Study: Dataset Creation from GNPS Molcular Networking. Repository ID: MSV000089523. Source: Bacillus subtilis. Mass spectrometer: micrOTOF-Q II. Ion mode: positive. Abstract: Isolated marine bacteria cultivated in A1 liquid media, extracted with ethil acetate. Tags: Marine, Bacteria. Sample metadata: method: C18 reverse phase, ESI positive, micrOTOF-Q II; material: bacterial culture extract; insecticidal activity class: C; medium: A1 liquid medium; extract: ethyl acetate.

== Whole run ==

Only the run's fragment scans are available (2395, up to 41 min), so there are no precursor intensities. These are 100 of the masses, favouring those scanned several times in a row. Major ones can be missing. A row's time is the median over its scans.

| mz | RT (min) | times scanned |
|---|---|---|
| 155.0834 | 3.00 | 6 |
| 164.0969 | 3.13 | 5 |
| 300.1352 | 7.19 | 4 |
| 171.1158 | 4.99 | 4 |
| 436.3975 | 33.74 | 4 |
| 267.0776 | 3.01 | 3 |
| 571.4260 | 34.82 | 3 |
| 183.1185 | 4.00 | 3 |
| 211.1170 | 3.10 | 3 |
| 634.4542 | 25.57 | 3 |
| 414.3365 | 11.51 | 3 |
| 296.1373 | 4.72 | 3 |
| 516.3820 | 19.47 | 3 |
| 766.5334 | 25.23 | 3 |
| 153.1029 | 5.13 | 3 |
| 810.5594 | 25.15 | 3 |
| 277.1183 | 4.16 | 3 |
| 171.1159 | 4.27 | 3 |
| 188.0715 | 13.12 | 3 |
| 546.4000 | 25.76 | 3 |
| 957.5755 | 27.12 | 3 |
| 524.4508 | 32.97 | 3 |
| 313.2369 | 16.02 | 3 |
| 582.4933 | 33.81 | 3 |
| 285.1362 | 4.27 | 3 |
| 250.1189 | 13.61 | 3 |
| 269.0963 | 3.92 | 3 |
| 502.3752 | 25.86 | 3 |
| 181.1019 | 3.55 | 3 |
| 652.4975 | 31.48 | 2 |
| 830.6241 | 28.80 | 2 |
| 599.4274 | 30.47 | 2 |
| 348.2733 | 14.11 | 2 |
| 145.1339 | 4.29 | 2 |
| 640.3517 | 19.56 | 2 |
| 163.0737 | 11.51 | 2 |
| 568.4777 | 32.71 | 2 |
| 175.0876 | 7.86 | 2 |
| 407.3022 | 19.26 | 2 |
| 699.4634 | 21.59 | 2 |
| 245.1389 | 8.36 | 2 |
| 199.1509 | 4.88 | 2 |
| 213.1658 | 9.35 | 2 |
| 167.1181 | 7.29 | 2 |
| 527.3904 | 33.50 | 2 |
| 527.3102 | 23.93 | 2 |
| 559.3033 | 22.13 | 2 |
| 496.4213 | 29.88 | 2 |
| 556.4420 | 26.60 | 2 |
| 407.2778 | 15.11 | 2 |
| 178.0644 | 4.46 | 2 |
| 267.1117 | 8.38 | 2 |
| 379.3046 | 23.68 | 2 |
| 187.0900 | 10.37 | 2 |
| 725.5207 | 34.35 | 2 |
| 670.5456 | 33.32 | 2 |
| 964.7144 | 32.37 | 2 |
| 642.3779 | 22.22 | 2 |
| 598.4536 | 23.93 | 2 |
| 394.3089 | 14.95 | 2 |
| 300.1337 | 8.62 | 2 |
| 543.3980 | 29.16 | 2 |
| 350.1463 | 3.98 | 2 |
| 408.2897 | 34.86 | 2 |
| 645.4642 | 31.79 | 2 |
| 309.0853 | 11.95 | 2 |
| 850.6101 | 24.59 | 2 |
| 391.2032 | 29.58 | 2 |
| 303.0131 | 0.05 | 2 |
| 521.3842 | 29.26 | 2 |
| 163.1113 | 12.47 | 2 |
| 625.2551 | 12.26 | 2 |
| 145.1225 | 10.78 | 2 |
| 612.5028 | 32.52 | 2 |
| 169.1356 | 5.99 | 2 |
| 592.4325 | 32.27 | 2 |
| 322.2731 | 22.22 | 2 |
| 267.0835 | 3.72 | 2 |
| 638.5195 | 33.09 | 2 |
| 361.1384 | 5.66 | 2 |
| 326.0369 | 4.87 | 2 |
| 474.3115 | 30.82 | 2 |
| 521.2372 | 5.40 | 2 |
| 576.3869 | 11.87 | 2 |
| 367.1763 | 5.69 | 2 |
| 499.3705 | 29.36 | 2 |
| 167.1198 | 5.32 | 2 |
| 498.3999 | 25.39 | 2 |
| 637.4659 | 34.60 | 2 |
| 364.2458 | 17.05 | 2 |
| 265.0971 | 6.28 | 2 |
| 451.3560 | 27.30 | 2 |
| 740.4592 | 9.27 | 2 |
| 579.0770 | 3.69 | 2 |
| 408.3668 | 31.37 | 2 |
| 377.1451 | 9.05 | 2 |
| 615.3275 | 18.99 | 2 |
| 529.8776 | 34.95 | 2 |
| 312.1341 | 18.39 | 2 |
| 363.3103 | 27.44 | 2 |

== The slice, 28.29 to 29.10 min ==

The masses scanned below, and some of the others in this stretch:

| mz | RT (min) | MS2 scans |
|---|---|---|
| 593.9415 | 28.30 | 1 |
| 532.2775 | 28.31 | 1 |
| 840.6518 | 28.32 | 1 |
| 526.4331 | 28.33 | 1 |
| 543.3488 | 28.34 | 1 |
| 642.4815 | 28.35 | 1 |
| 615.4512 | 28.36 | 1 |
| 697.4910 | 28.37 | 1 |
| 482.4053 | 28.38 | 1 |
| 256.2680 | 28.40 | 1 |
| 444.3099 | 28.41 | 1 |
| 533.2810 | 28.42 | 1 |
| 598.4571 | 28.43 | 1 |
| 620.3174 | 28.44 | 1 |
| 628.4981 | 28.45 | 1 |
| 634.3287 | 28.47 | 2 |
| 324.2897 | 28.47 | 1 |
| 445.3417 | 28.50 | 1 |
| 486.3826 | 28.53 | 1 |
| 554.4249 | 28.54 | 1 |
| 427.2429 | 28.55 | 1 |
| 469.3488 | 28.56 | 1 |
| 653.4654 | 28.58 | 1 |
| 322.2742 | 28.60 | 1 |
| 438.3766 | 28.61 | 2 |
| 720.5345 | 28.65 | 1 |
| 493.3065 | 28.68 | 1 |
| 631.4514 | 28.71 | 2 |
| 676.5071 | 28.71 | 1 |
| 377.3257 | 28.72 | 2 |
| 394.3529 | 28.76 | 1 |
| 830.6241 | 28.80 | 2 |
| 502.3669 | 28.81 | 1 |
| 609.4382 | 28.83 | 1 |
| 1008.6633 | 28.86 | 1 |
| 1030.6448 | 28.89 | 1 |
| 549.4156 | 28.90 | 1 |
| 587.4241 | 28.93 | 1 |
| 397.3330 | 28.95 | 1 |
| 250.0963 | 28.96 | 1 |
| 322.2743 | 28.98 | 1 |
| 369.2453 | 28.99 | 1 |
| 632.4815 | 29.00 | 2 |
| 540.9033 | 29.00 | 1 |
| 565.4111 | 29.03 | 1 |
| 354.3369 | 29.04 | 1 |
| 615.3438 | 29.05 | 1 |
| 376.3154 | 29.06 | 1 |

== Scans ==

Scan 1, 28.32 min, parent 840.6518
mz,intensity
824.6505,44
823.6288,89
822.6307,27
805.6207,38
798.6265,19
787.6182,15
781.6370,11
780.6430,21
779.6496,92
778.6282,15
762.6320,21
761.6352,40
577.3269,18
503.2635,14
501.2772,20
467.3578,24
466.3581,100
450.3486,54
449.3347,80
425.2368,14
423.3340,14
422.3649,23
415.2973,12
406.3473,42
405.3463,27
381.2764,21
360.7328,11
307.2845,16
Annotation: Losses from the precursor: H2O to 822.6307.

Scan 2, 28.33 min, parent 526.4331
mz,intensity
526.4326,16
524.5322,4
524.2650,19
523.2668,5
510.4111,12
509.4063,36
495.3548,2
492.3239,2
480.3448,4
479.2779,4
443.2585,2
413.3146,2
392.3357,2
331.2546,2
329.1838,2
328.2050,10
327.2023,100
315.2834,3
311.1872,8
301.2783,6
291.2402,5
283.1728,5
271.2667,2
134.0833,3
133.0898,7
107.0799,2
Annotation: Ion C27H60NO8+, likely [M+NH4]+ of C27H56O8; structure open. Class: Organooxygen compounds. This scan alone may not settle the call.
Peak assignments:
283.1728 C12H27O7+
327.2023 C14H31O8+
509.4063 C27H57O8+ (NH3 lost)
526.4326 C27H60NO8+ precursor
Structure candidates for C27H56O8 [M+NH4]+, most likely first:
CCCCCCCCCCCCCOCCOCCOCCOCCOCCOCCOCCO (0.17)
CC(C)CCCCCCCCCCOCCOCCOCCOCCOCCOCCOCCO (0.06)
something else (0.77)

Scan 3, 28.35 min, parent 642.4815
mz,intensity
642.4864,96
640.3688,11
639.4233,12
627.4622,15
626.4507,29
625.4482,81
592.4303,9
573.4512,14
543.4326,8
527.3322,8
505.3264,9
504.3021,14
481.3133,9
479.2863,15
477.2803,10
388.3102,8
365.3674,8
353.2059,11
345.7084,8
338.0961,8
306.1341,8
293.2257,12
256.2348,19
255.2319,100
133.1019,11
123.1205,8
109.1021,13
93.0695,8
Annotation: Losses from the precursor: NH3 to 625.4482. By mass alone: 109.1021 C8H13+.

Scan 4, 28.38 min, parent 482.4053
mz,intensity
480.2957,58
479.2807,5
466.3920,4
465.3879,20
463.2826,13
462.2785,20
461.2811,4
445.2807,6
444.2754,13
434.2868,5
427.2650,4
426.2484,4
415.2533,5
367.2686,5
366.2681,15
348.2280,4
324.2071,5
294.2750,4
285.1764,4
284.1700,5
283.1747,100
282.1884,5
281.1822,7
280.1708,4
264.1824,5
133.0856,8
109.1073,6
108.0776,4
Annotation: Composition C25H56NO7+; not identified further. This scan alone may not settle the call.

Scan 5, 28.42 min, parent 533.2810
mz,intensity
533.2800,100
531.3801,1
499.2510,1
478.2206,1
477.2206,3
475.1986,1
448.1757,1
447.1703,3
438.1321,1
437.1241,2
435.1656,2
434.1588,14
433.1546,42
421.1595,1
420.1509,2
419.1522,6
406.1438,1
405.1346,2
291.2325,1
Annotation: Ion C35H37N2O3+, likely [M+H]+ of C35H36N2O3; structure open. Class: Benzopyrans.
Peak assignments:
433.1546 C28H21N2O3+
435.1656 C28H23N2O3+ (C7H14 lost)
447.1703 C29H23N2O3+ (C6H14 lost)
533.2800 C35H37N2O3+ precursor

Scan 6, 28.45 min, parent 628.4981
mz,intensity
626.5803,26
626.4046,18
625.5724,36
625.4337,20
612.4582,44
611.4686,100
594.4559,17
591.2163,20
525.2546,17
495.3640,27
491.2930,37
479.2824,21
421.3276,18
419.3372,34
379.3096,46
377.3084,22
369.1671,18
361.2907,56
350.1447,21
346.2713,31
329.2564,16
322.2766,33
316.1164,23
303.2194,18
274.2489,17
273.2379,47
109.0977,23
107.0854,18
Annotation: Losses from the precursor: NH3 to 611.4686. By mass alone: 107.0854 C8H11+.

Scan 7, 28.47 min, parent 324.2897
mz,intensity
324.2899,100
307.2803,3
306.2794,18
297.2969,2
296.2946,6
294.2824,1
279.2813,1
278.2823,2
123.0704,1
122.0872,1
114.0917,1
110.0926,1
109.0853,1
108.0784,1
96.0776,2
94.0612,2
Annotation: Best ion formula, uncertain: C20H38NO2+.
Peak assignments:
114.0917 C6H12NO+
278.2823 C19H36N+ (CH2O2 lost)
296.2946 C19H38NO+ (CO lost)
306.2794 C20H36NO+ (H2O lost)
324.2899 C20H38NO2+ precursor

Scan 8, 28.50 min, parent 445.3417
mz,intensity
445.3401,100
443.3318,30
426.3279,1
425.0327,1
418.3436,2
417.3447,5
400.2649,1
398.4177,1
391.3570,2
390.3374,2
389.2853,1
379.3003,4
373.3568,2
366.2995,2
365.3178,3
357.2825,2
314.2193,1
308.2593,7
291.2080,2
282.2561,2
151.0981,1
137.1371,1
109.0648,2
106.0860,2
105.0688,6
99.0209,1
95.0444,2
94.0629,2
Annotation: Losses from the precursor: CO to 417.3447. By mass alone: 106.0860 C4H12NO2+.

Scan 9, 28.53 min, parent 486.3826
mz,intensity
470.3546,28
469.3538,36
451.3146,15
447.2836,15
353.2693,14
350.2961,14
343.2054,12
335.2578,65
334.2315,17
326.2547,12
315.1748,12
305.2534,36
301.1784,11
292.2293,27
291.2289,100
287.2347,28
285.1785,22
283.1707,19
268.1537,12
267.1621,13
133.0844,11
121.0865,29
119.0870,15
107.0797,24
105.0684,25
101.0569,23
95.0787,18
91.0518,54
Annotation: Losses from the precursor: NH3 to 469.3538. By mass alone: 107.0797 C3H11N2O2+.

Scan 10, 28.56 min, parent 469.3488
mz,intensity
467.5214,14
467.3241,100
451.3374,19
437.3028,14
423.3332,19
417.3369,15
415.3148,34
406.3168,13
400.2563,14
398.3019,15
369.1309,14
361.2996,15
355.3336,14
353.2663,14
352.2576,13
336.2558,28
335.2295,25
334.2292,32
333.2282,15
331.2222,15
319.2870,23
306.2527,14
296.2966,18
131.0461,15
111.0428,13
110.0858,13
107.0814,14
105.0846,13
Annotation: Losses from the precursor: H2O to 451.3374, 3 H2O to 415.3148.

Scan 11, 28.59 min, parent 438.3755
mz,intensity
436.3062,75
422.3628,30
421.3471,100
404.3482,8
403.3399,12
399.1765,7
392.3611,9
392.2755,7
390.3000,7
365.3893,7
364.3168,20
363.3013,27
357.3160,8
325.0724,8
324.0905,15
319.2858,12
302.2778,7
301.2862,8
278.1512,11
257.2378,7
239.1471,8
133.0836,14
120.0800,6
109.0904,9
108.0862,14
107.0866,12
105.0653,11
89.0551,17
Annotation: Losses from the precursor: NH3 to 421.3471. By mass alone: 107.0866 C8H11+.

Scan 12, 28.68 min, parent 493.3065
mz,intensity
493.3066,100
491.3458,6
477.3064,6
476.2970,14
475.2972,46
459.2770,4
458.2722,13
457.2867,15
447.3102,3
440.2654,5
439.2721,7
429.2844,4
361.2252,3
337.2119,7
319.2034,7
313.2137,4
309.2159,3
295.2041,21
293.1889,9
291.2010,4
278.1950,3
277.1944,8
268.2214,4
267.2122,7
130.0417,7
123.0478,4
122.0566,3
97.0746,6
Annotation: Best ion formula, uncertain: C30H41N2O4+.
Peak assignments:
97.0746 C5H9N2+
267.2122 C20H27+
277.1944 C21H25+
293.1889 C21H25O+
295.2041 C21H27O+
309.2159 C17H29N2O3+
361.2252 C24H29N2O+
439.2721 C30H35N2O+ (3 H2O lost)
457.2867 C30H37N2O2+ (2 H2O lost)
475.2972 C30H39N2O3+ (H2O lost)
493.3066 C30H41N2O4+ precursor

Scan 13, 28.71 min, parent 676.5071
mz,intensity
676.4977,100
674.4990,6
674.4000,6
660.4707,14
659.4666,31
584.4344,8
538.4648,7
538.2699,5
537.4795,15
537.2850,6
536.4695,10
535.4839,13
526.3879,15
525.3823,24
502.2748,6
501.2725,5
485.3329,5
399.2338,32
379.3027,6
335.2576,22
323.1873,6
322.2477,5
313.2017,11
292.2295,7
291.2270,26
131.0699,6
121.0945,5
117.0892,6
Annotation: Losses from the precursor: C2H8NO4P to 535.4839.

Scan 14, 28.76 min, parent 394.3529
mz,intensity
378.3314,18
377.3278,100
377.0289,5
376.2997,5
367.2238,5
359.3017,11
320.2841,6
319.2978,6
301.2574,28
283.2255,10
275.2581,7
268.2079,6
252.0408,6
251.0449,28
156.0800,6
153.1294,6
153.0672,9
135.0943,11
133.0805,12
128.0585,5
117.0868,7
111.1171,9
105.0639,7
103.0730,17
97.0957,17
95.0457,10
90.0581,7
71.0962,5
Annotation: By mass alone: 111.1171 C8H15+, 105.0639 C3H9N2O2+.

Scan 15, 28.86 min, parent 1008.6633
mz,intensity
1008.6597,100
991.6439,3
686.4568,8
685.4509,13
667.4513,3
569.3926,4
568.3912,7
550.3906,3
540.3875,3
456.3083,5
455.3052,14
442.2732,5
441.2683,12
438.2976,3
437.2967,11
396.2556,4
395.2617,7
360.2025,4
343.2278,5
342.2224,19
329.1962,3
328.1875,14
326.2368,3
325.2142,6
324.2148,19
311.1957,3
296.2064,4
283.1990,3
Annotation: Tentatively CC(C)CCCCCCCCC1CC(=O)NC(CCC(=O)O)C(=O)NC(CC(C)C)C(=O)NC(CC(C)C)C(=O)NC(C(C)C)C(=O)NC(CC(=O)O)C(=O)NC(CC(C)C)C(=O)NC(C(C)C)C(=O)O1 or a related isomer (C51H89N7O13, [M+H]+).
Peak assignments:
326.2368 C12H32N5O5+
1008.6597 C51H90N7O13+ precursor

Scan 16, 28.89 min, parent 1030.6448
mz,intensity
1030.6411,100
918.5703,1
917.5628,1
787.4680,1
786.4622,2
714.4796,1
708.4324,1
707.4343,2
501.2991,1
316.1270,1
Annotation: Appears at about the same time as scan 15, and the two masses fit one molecule, C51H89N7O13, as [M+H]+ there and [M+Na]+ here. Tentatively CC(C)CCCCCCCCC1CC(=O)NC(CCC(=O)O)C(=O)NC(CC(C)C)C(=O)NC(CC(C)C)C(=O)NC(C(C)C)C(=O)NC(CC(=O)O)C(=O)NC(CC(C)C)C(=O)NC(C(C)C)C(=O)O1 or a related isomer (C51H89N7O13, [M+Na]+). Another ion of the same compound would help confirm this.

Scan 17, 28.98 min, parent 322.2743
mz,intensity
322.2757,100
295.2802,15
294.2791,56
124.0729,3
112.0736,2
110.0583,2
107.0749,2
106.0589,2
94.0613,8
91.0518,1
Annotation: Losses from the precursor: CO to 294.2791. Tentative formulas, best first: C20H36NO2+, score 0.76. The first would be C20H35NO2 as [M+H]+. Under C20H36NO2+: peaks explained: 294.2791 C19H36NO+, 112.0736 C6H10NO+.

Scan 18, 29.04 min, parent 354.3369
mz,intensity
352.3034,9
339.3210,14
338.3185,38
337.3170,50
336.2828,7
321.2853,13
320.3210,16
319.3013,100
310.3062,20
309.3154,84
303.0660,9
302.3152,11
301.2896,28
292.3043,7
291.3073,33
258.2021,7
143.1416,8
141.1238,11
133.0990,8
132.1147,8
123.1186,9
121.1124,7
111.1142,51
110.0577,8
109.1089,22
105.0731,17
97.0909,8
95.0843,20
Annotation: Best ion formula, uncertain: C22H44NO2+.
Peak assignments:
95.0843 C7H11+
133.0990 C10H13+
143.1416 C9H19O+
301.2896 C22H37+ (2 H2O + NH3 lost)
309.3154 C21H41O+ (CH3NO lost)
310.3062 C20H40NO+ (C2H4O lost)
319.3013 C22H39O+ (H2O + NH3 lost)

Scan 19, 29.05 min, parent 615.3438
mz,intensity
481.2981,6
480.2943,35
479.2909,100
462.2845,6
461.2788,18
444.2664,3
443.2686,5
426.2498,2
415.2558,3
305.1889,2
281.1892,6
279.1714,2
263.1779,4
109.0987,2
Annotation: Tentative formulas, best first: C35H52O7P+, score 0.23.

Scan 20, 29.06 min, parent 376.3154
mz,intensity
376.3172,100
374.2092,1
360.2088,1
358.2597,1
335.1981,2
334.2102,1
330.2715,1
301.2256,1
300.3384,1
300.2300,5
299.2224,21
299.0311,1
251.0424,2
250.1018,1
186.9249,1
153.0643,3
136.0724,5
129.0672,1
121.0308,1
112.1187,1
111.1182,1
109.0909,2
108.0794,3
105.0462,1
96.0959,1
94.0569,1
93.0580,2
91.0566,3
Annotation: Best ion formula, uncertain: C22H43NNaO2+. Another ion of the same compound would help confirm this.

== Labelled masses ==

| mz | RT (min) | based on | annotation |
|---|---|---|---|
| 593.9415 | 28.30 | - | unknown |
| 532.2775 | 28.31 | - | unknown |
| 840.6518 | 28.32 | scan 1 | unknown |
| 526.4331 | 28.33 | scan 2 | probably C27H56O8 [M+NH4]+, in a PEG-type series, so probably a contaminant |
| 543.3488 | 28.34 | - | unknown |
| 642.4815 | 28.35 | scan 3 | unknown |
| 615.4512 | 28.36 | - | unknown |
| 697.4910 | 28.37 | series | probably a PEG-type polymer or detergent, one of a series 44.026 Da apart in neutral mass |
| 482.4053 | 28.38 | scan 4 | probably C25H56NO7+, in a PEG-type series, so probably a contaminant |
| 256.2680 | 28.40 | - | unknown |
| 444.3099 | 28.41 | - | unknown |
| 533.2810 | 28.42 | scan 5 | probably C35H36N2O3 [M+H]+ |
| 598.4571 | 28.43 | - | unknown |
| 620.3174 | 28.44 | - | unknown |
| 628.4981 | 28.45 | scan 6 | unknown |
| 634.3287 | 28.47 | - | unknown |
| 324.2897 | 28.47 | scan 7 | tentatively C20H38NO2+ |
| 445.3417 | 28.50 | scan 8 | unknown |
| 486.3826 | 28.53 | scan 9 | unknown |
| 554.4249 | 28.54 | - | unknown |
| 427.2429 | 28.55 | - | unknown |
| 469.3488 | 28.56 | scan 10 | unknown |
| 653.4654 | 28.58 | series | probably a PEG-type polymer or detergent, one of a series 44.026 Da apart in neutral mass |
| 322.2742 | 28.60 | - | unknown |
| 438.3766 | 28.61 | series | probably a PEG-type polymer or detergent, one of a series 44.026 Da apart in neutral mass |
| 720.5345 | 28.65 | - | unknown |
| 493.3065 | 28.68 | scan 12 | tentatively C30H41N2O4+ |
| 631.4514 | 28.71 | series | probably a PEG-type polymer or detergent, one of a series 44.026 Da apart in neutral mass |
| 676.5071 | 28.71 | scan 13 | unknown |
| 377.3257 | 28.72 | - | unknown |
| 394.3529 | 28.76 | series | probably a PEG-type polymer or detergent, one of a series 44.026 Da apart in neutral mass |
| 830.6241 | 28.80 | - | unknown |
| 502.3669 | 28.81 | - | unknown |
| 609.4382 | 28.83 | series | probably a PEG-type polymer or detergent, one of a series 44.026 Da apart in neutral mass |
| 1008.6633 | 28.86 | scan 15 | tentatively CC(C)CCCCCCCCC1CC(=O)NC(CCC(=O)O)C(=O)NC(CC(C)C)C(=O)NC(CC(C)C)C(=O)NC(C(C)C)C(=O)NC(CC(=O)O)C(=O)NC(CC(C)C)C(=O)NC(C(C)C)C(=O)O1 or an isomer, C51H89N7O13 [M+H]+ |
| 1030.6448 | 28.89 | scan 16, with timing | probably [M+Na]+ of the molecule that gives 1008.6633 (C51H89N7O13) |
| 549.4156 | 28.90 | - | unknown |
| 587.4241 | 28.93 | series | probably a PEG-type polymer or detergent, one of a series 44.026 Da apart in neutral mass |
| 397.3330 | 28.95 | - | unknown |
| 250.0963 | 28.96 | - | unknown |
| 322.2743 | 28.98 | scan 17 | unknown |
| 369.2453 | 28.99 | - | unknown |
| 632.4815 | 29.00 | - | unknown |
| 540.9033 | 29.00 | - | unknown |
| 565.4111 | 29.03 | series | probably a PEG-type polymer or detergent, one of a series 44.026 Da apart in neutral mass |
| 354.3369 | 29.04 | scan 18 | tentatively C22H44NO2+ |
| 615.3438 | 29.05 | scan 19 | unknown |
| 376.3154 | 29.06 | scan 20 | tentatively C22H43NNaO2+ |

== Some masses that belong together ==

- At 28.86 min, 2 masses probably come from one molecule, tentatively CC(C)CCCCCCCCC1CC(=O)NC(CCC(=O)O)C(=O)NC(CC(C)C)C(=O)NC(CC(C)C)C(=O)NC(C(C)C)C(=O)NC(CC(=O)O)C(=O)NC(CC(C)C)C(=O)NC(C(C)C)C(=O)O1 or an isomer (C51H89N7O13): 1008.6633 [M+H]+ and 1030.6448 [M+Na]+.